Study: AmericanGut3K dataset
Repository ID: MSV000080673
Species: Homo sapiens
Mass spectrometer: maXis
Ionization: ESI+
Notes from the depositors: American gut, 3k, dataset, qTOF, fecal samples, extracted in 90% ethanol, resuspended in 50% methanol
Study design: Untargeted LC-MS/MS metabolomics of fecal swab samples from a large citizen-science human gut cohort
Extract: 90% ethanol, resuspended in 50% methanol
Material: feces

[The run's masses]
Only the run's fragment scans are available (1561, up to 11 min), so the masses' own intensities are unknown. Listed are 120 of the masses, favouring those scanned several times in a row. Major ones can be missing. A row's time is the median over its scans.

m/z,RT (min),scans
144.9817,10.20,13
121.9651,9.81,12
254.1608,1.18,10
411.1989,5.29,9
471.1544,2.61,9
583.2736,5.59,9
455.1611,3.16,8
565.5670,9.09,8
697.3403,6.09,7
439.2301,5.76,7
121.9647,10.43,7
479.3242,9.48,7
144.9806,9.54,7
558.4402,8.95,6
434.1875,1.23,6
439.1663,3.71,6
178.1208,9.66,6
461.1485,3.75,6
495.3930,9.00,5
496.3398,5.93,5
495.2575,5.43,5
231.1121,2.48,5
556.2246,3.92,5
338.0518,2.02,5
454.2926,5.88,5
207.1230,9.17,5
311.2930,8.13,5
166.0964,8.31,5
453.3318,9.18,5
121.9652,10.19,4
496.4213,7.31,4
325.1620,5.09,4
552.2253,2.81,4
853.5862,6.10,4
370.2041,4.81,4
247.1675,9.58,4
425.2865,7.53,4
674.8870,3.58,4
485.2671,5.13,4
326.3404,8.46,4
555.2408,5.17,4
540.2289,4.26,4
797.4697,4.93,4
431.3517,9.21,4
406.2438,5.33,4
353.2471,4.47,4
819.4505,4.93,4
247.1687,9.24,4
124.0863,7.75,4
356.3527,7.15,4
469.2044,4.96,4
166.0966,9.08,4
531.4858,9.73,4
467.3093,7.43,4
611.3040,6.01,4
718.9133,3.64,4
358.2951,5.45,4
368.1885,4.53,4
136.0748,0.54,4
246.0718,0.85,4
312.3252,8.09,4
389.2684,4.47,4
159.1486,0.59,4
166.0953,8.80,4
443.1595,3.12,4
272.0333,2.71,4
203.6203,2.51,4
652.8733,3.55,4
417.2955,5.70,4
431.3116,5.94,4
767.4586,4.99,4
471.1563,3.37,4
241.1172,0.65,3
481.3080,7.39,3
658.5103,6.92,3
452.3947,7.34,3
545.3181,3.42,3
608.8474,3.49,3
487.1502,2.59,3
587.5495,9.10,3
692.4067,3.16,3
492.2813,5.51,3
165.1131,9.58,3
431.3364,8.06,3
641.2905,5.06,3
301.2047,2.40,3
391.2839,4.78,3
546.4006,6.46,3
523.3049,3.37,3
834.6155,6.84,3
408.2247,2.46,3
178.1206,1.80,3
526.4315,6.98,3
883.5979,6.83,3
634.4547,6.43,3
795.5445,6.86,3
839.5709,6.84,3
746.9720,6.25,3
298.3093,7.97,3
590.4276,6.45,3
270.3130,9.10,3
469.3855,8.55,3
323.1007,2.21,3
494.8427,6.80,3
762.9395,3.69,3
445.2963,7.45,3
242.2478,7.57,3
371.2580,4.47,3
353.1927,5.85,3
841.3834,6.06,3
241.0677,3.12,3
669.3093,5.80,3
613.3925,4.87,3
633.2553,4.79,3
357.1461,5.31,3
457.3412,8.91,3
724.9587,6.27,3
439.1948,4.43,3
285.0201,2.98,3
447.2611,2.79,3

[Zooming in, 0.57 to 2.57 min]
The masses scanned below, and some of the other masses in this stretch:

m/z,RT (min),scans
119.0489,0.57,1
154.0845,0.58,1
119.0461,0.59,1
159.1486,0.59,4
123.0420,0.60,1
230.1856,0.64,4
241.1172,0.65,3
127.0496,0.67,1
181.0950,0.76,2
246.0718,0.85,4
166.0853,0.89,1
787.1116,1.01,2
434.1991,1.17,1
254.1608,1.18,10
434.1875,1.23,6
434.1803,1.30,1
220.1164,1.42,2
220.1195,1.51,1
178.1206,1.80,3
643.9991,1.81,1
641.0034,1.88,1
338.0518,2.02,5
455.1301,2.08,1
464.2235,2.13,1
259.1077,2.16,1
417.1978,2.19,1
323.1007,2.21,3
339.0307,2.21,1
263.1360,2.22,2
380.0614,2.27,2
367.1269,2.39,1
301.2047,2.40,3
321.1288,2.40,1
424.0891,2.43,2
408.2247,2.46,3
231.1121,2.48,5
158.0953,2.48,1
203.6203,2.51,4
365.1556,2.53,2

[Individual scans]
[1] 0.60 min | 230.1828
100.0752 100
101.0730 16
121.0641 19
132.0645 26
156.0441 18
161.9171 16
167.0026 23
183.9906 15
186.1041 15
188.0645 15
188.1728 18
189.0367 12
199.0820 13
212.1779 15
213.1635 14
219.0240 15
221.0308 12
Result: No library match. No formula scored well. Mass differences fit C2H2O to 188.1728.

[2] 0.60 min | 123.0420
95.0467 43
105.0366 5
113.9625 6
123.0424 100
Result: C5H8NaO2+; most likely C5H8O2 as [M+Na]+. No structure assigned. Estimated probability 0.71.
Peak assignments:
  95.0467 C4H8NaO+
  123.0424 C5H8NaO2+ precursor
Candidates for C5H8O2 [M+Na]+, with the chance of each:
  4-Oxopentanal, CC(=O)CCC=O 0.15
  other 0.85

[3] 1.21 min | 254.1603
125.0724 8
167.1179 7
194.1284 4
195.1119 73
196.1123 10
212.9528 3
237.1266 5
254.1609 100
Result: C11H20N5O2+; most likely C11H19N5O2 as [M+H]+. No structure assigned. This scan alone may not settle the call. Estimated probability 0.80.
Peak assignments:
  167.1179 C9H15N2O+
  194.1284 C10H16N3O+
  195.1119 C10H15N2O2+
  254.1609 C11H20N5O2+ precursor
Candidates for C11H19N5O2 [M+H]+, with the chance of each:
  Verpacamide A, NC(N)=NCCCC1NC(=O)C2CCCN2C1=O 0.36
  other 0.64

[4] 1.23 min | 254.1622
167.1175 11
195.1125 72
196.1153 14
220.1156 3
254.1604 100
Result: Ion formula probably C11H20N5O2+. This scan alone may not settle the call. Estimated probability 0.62.
Peak assignments:
  167.1175 C9H15N2O+
  195.1125 C10H15N2O2+
  254.1604 C11H20N5O2+ precursor
Candidates for C11H19N5O2 [M+H]+, with the chance of each:
  Verpacamide A, NC(N)=NCCCC1NC(=O)C2CCCN2C1=O 0.37
  other 0.63

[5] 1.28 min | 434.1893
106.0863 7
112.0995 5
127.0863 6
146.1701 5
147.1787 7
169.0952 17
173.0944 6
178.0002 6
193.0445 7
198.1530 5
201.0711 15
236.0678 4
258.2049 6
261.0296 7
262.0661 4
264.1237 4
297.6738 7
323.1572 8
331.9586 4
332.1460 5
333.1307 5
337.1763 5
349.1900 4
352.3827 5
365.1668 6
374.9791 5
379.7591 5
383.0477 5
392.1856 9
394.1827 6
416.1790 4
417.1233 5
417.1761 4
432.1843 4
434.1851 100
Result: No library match. No formula scored well. Mass differences fit H2O to 416.1790. Fragments with one fitting formula: 106.0863 C4H12NO2+.

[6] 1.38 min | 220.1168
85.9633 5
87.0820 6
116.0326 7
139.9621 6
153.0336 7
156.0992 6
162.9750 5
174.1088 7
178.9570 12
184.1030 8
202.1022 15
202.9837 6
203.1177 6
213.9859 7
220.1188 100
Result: Ion formula probably C9H18NO5+. This scan alone may not settle the call.

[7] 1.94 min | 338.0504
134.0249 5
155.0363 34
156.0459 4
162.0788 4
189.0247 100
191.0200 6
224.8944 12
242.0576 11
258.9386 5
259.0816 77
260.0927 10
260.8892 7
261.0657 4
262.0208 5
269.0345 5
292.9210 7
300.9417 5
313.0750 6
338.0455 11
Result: Ion formula probably C8H16N7O2S3+. This scan alone may not settle the call.

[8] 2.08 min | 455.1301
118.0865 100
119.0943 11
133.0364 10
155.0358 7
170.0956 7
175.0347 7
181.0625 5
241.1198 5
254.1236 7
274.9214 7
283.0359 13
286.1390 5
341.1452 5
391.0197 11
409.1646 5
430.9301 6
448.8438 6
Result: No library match. No formula scored well. Fragments with one fitting formula: 170.0956 C12H12N+, 118.0865 C5H12NO2+.

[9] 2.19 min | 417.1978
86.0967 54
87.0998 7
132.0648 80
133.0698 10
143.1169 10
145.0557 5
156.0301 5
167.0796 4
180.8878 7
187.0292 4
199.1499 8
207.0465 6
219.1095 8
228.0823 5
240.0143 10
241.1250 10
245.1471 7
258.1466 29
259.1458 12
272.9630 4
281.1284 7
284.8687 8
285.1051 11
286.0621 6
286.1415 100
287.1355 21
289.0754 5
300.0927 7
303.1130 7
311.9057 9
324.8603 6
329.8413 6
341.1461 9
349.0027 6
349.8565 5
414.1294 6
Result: C17H29N4O8+; most likely C17H28N4O8 as [M+H]+. No structure assigned. Estimated probability 0.91.
Peak assignments:
  86.0967 C5H12N+
  132.0648 C5H10NO3+
  143.1169 C7H15N2O+
  228.0823 C5H14N3O7+
  285.1051 C7H17N4O8+
  287.1355 C11H19N4O5+
  289.0754 C9H13N4O7+
Candidates for C17H28N4O8 [M+H]+, with the chance of each:
  CCC(C)C(NC(=O)C(CC(=O)O)NC(=O)CN)C(=O)N1CC(O)CC1C(=O)O (in silico) 0.07
  CC(C)CC(NC(=O)CNC(=O)C(N)CC(=O)O)C(=O)N1CC(O)CC1C(=O)O (in silico) 0.07
  CCC(C)C(NC(=O)CNC(=O)C(N)CC(=O)O)C(=O)N1CC(O)CC1C(=O)O (in silico) 0.04
  other 0.82

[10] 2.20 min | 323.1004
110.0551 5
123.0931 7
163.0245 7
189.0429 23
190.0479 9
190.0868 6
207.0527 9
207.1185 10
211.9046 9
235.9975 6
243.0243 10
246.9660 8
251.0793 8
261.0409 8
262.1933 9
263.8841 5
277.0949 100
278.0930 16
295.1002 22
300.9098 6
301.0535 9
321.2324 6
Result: Ion formula probably C18H15N2O4+. This scan alone may not settle the call. Estimated probability 0.78.
Peak assignments:
  277.0949 C17H13N2O2+

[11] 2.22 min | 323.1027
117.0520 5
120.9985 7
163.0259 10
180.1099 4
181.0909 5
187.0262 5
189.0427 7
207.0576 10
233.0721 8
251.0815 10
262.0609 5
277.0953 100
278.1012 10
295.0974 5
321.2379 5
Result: Reads as metal adduct ion. Estimated probability 0.51.

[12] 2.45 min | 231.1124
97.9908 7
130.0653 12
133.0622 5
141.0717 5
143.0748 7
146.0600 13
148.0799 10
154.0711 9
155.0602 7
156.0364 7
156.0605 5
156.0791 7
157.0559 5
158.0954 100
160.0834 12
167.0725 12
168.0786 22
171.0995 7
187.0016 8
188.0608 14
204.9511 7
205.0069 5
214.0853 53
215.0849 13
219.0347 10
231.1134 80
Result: C13H15N2O2+; most likely C13H14N2O2 as [M+H]+. No structure assigned. Estimated probability 0.81.
Peak assignments:
  130.0653 C9H8N+
  146.0600 C9H8NO+
  155.0602 C10H7N2+
  158.0954 C11H12N+
  167.0725 C12H9N+•
  214.0853 C13H12NO2+
  231.1134 C13H15N2O2+ precursor
Candidates for C13H14N2O2 [M+H]+, with the chance of each:
  Tetrahydroharman-3-carboxylic acid, CC1NC(C(=O)O)Cc2c1[nH]c1ccccc21 0.12
  other 0.88

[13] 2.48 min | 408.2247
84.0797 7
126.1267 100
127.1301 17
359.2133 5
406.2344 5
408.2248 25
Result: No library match. No formula scored well. Fragments with one fitting formula: 126.1267 C8H16N+, 84.0797 C5H10N+.

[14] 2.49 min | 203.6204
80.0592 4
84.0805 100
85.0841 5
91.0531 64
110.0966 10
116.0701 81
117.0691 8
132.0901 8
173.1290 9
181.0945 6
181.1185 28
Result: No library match. No formula scored well.

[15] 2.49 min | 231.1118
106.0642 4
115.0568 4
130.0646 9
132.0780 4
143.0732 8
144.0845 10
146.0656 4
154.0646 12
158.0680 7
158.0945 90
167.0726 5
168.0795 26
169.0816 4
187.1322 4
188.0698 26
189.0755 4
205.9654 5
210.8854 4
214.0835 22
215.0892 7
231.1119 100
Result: The ion is C13H15N2O2+. This scan alone may not settle the call.

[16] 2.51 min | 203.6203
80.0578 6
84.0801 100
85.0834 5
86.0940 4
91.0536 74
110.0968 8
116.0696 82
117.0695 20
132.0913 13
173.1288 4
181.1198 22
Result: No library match. No formula scored well.

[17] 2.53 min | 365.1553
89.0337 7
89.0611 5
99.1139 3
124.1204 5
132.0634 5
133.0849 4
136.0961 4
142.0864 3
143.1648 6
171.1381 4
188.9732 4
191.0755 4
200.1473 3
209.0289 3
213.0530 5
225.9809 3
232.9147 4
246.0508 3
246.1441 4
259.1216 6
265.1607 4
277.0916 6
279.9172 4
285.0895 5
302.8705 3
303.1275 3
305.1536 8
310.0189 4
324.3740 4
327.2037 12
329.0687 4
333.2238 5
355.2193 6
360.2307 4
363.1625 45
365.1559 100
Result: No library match. No formula scored well. Fragments with one fitting formula: 171.1381 C10H19O2+, 142.0864 C7H12NO2+, 136.0961 C5H14NO3+.

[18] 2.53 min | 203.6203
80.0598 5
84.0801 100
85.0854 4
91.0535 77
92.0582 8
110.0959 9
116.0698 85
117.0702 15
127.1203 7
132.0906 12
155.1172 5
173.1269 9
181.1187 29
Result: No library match. No formula scored well.

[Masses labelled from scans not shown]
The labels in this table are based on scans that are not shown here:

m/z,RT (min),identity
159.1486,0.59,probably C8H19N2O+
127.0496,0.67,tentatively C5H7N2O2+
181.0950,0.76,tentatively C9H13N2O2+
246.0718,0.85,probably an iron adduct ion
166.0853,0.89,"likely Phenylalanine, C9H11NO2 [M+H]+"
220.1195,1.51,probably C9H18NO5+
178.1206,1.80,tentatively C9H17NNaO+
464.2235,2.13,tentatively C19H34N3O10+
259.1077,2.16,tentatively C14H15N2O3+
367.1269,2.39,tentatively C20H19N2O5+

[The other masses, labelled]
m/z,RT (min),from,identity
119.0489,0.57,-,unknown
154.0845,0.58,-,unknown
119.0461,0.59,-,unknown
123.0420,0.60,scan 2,probably C5H8O2 [M+Na]+
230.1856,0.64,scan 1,unknown
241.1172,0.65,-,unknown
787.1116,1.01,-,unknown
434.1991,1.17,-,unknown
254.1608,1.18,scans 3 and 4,probably C11H19N5O2 [M+H]+
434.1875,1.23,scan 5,unknown
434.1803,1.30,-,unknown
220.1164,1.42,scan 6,tentatively C9H18NO5+
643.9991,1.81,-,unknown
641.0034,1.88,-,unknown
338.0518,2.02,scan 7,tentatively C8H16N7O2S3+
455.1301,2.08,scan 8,unknown
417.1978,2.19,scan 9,probably C17H28N4O8 [M+H]+
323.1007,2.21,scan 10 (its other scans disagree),tentatively C18H15N2O4+
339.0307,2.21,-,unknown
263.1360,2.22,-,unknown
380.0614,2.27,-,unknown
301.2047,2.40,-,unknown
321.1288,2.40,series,"likely an ethoxylated polymer, in a series with steps of C2H4O"
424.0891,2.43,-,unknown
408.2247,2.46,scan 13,unknown
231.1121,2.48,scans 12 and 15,probably C13H14N2O2 [M+H]+
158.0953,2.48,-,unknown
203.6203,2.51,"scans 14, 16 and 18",unknown
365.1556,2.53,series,"likely an ethoxylated polymer, in a series with steps of C2H4O"